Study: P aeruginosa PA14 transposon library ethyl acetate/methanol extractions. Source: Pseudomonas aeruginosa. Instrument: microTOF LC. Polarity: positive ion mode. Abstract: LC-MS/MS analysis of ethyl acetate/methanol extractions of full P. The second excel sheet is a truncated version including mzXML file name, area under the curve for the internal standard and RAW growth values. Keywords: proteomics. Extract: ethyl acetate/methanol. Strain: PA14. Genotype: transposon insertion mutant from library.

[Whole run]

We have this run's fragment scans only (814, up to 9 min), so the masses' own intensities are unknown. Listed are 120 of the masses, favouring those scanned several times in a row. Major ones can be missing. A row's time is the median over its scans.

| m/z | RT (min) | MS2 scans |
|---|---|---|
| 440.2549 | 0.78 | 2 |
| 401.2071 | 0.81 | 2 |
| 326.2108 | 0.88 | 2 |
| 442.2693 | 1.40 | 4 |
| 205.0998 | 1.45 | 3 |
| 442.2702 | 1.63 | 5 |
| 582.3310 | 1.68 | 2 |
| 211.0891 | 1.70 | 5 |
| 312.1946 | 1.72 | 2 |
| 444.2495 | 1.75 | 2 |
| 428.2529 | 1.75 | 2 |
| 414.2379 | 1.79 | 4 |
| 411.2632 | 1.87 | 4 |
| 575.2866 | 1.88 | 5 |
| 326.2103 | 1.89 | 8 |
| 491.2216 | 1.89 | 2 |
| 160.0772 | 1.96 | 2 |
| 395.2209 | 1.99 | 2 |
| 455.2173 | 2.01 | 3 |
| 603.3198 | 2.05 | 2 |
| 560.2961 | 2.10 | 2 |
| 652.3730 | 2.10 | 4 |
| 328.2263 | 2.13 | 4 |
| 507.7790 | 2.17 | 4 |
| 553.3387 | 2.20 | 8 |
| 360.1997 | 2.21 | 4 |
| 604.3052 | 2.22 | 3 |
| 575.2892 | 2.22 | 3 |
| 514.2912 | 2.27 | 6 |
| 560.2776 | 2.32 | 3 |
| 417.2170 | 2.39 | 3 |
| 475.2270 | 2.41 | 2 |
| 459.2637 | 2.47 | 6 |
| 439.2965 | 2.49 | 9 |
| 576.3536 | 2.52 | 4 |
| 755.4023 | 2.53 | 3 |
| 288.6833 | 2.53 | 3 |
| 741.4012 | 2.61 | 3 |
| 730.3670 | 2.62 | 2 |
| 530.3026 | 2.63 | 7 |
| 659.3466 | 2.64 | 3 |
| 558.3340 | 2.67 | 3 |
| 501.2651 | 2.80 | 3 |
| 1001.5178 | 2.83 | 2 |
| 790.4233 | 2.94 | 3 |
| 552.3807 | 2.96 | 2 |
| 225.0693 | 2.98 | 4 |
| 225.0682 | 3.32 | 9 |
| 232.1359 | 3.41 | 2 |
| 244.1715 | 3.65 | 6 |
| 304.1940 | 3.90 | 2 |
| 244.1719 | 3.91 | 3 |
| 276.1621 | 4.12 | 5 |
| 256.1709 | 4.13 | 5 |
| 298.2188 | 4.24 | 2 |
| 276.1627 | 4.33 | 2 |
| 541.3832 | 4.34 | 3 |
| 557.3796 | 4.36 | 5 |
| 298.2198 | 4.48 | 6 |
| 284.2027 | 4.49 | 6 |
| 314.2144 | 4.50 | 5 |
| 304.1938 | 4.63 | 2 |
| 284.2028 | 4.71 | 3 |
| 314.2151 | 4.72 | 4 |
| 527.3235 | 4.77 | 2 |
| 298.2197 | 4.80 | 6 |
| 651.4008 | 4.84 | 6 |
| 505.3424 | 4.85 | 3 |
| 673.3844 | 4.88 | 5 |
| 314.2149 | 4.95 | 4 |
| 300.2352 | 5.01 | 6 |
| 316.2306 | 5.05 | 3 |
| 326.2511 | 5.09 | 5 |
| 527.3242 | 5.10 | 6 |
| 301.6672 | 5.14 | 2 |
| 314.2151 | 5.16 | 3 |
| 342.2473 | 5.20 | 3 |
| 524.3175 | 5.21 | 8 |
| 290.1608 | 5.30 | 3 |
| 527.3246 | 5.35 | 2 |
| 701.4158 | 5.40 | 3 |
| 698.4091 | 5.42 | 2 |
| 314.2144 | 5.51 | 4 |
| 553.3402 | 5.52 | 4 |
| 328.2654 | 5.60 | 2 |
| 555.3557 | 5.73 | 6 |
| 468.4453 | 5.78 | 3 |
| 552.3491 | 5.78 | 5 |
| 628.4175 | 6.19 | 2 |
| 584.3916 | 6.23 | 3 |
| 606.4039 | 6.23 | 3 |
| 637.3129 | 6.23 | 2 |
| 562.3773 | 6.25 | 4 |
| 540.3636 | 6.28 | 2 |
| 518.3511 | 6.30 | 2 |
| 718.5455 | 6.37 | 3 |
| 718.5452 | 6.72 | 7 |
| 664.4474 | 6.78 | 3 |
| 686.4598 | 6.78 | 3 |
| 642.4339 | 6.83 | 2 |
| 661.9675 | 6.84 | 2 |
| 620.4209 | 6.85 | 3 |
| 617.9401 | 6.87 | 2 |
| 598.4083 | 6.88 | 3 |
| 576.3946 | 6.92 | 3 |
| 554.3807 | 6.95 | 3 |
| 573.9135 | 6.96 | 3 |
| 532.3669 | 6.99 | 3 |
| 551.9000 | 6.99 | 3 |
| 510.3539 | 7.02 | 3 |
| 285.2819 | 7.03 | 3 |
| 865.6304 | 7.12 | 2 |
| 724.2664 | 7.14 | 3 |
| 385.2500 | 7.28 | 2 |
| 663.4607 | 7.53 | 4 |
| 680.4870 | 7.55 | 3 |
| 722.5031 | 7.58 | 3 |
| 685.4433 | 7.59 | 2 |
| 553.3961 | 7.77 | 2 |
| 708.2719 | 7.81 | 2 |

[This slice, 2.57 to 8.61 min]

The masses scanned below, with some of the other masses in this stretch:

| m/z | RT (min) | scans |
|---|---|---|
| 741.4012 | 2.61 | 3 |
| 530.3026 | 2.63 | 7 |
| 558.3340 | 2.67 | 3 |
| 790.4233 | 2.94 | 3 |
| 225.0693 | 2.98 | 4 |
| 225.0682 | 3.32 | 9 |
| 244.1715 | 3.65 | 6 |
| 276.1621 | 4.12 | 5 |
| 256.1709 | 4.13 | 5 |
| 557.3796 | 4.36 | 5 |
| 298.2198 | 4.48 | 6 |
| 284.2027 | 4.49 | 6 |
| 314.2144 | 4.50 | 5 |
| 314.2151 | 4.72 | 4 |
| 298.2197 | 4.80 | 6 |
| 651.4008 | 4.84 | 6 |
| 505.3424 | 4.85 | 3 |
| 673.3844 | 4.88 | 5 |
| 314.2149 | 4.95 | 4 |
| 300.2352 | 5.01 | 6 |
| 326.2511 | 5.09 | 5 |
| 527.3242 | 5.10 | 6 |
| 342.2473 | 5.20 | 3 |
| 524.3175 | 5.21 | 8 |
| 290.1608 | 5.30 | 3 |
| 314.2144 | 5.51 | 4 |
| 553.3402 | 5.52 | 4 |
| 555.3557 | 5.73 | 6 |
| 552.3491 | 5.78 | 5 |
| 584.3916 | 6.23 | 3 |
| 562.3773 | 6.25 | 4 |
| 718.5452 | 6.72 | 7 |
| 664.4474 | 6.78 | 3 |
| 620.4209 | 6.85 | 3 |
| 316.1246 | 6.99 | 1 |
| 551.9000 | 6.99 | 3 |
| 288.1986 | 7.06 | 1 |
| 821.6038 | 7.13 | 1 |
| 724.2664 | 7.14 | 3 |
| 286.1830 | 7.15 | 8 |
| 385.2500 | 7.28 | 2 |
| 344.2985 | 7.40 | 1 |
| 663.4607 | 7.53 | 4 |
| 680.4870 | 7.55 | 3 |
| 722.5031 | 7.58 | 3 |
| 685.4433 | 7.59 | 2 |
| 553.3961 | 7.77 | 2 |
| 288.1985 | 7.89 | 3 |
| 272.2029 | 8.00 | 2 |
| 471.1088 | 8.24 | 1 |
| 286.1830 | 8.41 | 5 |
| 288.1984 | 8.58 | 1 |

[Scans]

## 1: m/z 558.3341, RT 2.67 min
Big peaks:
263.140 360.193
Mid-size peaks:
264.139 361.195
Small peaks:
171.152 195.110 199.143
Likely CC(C)C(N)C(=O)NC(C(=O)N1CCCC1C(=O)N1CCCC1C(=O)NC(Cc1ccccc1)C(=O)O)C(C)C or a close isomer (C29H43N5O6, [M+H]+). Estimated probability 0.78. Class: Polypeptides.
Peaks: 264.139 = C18H18NO+ | 360.193 = C19H26N3O4+

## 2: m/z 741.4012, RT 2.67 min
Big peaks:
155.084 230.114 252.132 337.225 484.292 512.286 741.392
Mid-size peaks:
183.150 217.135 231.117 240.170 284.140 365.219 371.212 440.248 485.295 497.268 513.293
Tentatively CCC(C)C(NC(=O)C1CCCN1C(=O)CNC(=O)C1CCCN1C(=O)C(N)Cc1ccccc1)C(=O)N1CCCC1C(=O)NC(CC(N)=O)C(=O)O or a related isomer (C36H52N8O9, [M+H]+). Estimated probability 0.51.
Peaks: 155.084 = C12H11+ | 183.150 = C10H19N2O+ | 217.135 = C13H17N2O+ | 240.170 = C12H22N3O2+ | 741.392 = C36H53N8O9+ (precursor)
Possible structures for C36H52N8O9 [M+H]+ (probability): CCC(C)C(NC(=O)C1CCCN1C(=O)CNC(=O)C1CCCN1C(=O)C(N)Cc1ccccc1)C(=O)N1CCCC1C(=O)NC(CC(N)=O)C(=O)O, p=35% | CC(C)CC(NC(=O)C1CCCN1C(=O)CNC(=O)C1CCCN1C(=O)C(N)Cc1ccccc1)C(=O)N1CCCC1C(=O)NC(CC(N)=O)C(=O)O (in silico), p=3% | something else, p=62%

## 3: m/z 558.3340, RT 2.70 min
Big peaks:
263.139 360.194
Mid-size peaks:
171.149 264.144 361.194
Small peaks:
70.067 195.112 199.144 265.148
Likely CC(C)C(N)C(=O)NC(C(=O)N1CCCC1C(=O)N1CCCC1C(=O)NC(Cc1ccccc1)C(=O)O)C(C)C or a close isomer (C29H43N5O6, [M+H]+). Estimated probability 0.77. Class: Polypeptides.
Peaks: 171.149 = C9H19N2O+ | 195.112 = C10H15N2O2+ | 199.144 = C10H19N2O2+ | 263.139 = C14H19N2O3+ | 360.194 = C19H26N3O4+

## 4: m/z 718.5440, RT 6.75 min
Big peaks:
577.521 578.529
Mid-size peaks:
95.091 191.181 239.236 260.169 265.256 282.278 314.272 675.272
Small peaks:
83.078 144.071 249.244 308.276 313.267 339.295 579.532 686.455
Likely formula C39H76NO8P ([M+H]+, ion C39H77NO8P+). Estimated probability 0.82. Class: Glycerophospholipids.
Peaks: 191.181 = C14H23+ | 239.236 = C16H31O+ | 282.278 = C18H36NO+ | 577.521 = C37H69O4+ | 578.529 = C33H73NO4P+

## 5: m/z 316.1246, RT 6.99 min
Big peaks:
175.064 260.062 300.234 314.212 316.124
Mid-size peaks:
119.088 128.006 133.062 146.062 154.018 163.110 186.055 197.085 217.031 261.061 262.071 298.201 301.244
Tentative composition C17H19ClN3O+. A better scan would help confirm this.

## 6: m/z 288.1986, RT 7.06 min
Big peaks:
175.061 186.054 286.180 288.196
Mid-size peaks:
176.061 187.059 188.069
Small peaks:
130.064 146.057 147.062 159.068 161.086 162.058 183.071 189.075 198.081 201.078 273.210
The ion is C18H26NO2+.

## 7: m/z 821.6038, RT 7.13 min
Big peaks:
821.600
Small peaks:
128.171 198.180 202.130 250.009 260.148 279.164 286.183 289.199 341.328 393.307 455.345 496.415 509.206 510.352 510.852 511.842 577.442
Tentative composition C48H86O8P+. A better scan would help confirm this.

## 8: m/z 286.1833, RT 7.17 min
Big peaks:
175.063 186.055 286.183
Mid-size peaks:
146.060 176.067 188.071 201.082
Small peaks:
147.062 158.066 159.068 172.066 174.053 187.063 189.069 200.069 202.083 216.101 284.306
Probably not a sample metabolite as such: calcium adduct ion, CaC15H29NNa+. Estimated probability 0.79.

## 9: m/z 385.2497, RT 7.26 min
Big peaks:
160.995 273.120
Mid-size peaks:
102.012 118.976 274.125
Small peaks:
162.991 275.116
Likely formula C19H36N4S2 ([M+H]+, ion C19H37N4S2+). Estimated probability 0.71.
Peaks: 273.120 = C11H21N4S2+
Possible structures for C19H36N4S2 [M+H]+ (probability): 6-(dioctylamino)-1H-1,3,5-triazine-2,4-dithione, CCCCCCCCN(CCCCCCCC)c1nc(=S)[nH]c(=S)[nH]1, p=10% | 6-[bis(2-ethylhexyl)amino]-1H-1,3,5-triazine-2,4-dithione, CCCCC(CC)CN(CC(CC)CCCC)c1nc(=S)[nH]c(=S)[nH]1, p=6% | something else, p=84%

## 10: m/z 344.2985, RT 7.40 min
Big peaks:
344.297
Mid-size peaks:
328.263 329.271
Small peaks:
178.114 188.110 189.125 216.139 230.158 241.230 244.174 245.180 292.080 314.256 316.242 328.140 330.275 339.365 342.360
Tentative composition C23H38NO+. Estimated probability 0.78.
Peaks: 216.139 = C14H18NO+ | 328.263 = C22H34NO+ (CH4 lost) | 344.297 = C23H38NO+ (precursor)

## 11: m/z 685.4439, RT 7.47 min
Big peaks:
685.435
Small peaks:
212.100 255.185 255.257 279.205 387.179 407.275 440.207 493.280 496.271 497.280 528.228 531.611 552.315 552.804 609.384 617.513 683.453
Tentative composition C42H63NaO4P+. This ion alone may not settle the call.

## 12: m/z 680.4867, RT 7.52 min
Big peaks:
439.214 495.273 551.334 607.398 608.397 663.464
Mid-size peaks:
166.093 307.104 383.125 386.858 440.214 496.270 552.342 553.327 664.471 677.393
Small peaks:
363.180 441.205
Tentative composition C42H67NO4P+. A better scan would help confirm this.

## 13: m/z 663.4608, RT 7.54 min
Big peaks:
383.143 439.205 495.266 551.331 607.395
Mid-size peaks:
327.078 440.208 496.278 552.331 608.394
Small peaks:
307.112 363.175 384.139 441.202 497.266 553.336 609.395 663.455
Tentatively Tris(2,4-di-tert-butylphenyl)phosphate, CC(C)(C)c1ccc(OP(=O)(Oc2ccc(C(C)(C)C)cc2C(C)(C)C)Oc2ccc(C(C)(C)C)cc2C(C)(C)C)c(C(C)(C)C)c1 or a related isomer (C42H63O4P, [M+H]+). A better scan would help confirm this. Estimated probability 0.62.
Peaks: 383.143 = C22H24O4P+ | 439.205 = C26H32O4P+ | 495.266 = C30H40O4P+ | 551.331 = C34H48O4P+ | 607.395 = C38H56O4P+ (C4H8 lost) | 663.455 = C42H64O4P+ (precursor)
Possible structures for C42H63O4P [M+H]+ (probability): Tris(2,4-di-tert-butylphenyl)phosphate, CC(C)(C)c1ccc(OP(=O)(Oc2ccc(C(C)(C)C)cc2C(C)(C)C)Oc2ccc(C(C)(C)C)cc2C(C)(C)C)c(C(C)(C)C)c1, p=23% | tris(2,5-ditert-butylphenyl) phosphate, CC(C)(C)c1ccc(C(C)(C)C)c(OP(=O)(Oc2cc(C(C)(C)C)ccc2C(C)(C)C)Oc2cc(C(C)(C)C)ccc2C(C)(C)C)c1, p=3% | tris(2,6-ditert-butylphenyl) phosphate, CC(C)(C)c1cccc(C(C)(C)C)c1OP(=O)(Oc1c(C(C)(C)C)cccc1C(C)(C)C)Oc1c(C(C)(C)C)cccc1C(C)(C)C, p=3% | something else, p=71%

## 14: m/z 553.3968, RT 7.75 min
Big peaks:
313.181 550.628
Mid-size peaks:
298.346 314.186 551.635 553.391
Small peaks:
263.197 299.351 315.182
Tentative composition C30H58NaO5S+. A better scan would help confirm this.

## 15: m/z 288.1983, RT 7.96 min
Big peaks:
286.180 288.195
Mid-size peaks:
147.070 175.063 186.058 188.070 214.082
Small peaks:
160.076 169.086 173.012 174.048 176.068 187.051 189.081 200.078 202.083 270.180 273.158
The ion is C18H26NO2+.

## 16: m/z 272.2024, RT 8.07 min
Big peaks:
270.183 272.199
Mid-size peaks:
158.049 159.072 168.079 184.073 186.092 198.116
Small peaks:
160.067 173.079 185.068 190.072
Likely formula C18H25NO ([M+H]+, ion C18H26NO+).

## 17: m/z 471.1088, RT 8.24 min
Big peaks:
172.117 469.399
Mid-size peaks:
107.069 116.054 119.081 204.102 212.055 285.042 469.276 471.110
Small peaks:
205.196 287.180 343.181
Tentative composition C26H16N4NaO4+. This ion alone may not settle the call.

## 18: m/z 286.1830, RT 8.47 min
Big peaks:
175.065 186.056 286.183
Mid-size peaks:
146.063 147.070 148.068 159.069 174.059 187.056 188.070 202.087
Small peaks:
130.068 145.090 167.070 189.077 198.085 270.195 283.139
Tentative composition C18H24NO2+.

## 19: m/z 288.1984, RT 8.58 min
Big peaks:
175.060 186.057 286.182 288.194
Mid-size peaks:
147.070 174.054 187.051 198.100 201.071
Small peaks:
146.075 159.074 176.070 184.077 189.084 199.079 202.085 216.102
Probably not a sample metabolite as such: calcium adduct ion, CaC17H30N+. Estimated probability 0.56.

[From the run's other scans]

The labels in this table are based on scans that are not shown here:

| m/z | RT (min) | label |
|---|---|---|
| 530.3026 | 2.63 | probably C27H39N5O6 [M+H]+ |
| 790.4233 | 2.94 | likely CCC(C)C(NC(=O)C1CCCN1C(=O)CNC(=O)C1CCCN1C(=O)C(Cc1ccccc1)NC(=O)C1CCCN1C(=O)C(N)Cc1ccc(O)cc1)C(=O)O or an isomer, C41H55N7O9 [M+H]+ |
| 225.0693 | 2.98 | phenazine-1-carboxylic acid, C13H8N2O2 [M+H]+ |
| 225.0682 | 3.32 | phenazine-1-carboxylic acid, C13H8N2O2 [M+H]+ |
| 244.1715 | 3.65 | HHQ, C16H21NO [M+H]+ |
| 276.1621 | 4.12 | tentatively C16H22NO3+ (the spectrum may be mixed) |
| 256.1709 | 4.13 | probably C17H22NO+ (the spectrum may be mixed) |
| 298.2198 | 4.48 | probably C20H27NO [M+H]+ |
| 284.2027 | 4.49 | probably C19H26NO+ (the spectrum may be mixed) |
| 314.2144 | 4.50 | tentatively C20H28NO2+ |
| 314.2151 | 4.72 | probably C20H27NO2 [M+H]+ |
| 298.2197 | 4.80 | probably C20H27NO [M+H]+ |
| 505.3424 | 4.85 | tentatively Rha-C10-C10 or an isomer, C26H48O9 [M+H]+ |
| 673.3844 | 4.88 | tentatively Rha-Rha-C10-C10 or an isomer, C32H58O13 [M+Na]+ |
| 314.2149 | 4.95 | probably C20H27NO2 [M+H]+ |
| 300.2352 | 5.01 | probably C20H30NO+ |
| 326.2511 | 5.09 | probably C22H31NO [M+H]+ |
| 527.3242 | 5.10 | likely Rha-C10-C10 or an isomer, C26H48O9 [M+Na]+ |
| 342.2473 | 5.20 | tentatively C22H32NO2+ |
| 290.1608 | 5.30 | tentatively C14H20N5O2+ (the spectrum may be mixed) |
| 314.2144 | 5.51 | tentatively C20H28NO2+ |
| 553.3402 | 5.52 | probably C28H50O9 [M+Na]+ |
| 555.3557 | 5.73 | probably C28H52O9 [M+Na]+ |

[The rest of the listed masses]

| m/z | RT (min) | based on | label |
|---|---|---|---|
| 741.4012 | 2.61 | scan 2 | tentatively CCC(C)C(NC(=O)C1CCCN1C(=O)CNC(=O)C1CCCN1C(=O)C(N)Cc1ccccc1)C(=O)N1CCCC1C(=O)NC(CC(N)=O)C(=O)O or an isomer, C36H52N8O9 [M+H]+ |
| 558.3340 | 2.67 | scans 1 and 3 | likely CC(C)C(N)C(=O)NC(C(=O)N1CCCC1C(=O)N1CCCC1C(=O)NC(Cc1ccccc1)C(=O)O)C(C)C or an isomer, C29H43N5O6 [M+H]+ |
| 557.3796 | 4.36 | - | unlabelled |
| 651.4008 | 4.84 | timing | probably [M+H]+ of the molecule that gives 673.3844 (tentatively Rha-Rha-C10-C10 or an isomer) |
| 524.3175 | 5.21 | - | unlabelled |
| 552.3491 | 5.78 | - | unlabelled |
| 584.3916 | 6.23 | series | probably an ethoxylated polymer, one of a series 44.026 Da apart in neutral mass |
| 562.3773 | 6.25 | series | probably an ethoxylated polymer, one of a series 44.026 Da apart in neutral mass |
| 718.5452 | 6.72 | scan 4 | probably C39H76NO8P [M+H]+ |
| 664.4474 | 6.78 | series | probably an ethoxylated polymer, one of a series 44.026 Da apart in neutral mass |
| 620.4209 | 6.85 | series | probably an ethoxylated polymer, one of a series 44.026 Da apart in neutral mass |
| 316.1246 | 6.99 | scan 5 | tentatively C17H19ClN3O+ |
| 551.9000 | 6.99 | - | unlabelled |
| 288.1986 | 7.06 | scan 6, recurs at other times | probably C18H26NO2+ (perhaps background, or a peak's tail) |
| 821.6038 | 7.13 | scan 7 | tentatively C48H86O8P+ |
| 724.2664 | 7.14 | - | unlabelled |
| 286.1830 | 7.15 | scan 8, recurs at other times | probably a calcium adduct ion (perhaps background, or a peak's tail) |
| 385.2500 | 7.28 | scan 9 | probably C19H36N4S2 [M+H]+ |
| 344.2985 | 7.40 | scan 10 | tentatively C23H38NO+ |
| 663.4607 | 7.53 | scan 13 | tentatively Tris(2,4-di-tert-butylphenyl)phosphate or an isomer, C42H63O4P [M+H]+, usually a lab contaminant |
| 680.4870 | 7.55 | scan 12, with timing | probably [M+NH4]+ of the molecule that gives 663.4607 (tentatively Tris(2,4-di-tert-butylphenyl)phosphate or an isomer), usually a lab contaminant |
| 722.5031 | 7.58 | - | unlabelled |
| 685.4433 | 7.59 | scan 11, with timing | probably [M+Na]+ of the molecule that gives 663.4607 (tentatively Tris(2,4-di-tert-butylphenyl)phosphate or an isomer), usually a lab contaminant |
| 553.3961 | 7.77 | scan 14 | tentatively C30H58NaO5S+ |
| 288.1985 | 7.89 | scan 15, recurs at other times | probably C18H26NO2+ (perhaps background, or a peak's tail) |
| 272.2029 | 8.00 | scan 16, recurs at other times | probably C18H25NO [M+H]+ (perhaps background, or a peak's tail) |
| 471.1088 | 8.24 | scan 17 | tentatively C26H16N4NaO4+ |
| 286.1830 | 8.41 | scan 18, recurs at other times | tentatively C18H24NO2+ (perhaps background, or a peak's tail) |
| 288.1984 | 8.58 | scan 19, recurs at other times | probably a calcium adduct ion (perhaps background, or a peak's tail) |

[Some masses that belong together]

- At 4.88 min, 2 masses probably come from one molecule, tentatively Rha-Rha-C10-C10 or an isomer (C32H58O13): 673.3844 [M+Na]+ and 651.4008 [M+H]+.
- At 7.53 min, 3 masses probably come from one molecule, tentatively Tris(2,4-di-tert-butylphenyl)phosphate or an isomer (C42H63O4P), usually a lab contaminant: 663.4607 [M+H]+, 685.4433 [M+Na]+ and 680.4870 [M+NH4]+.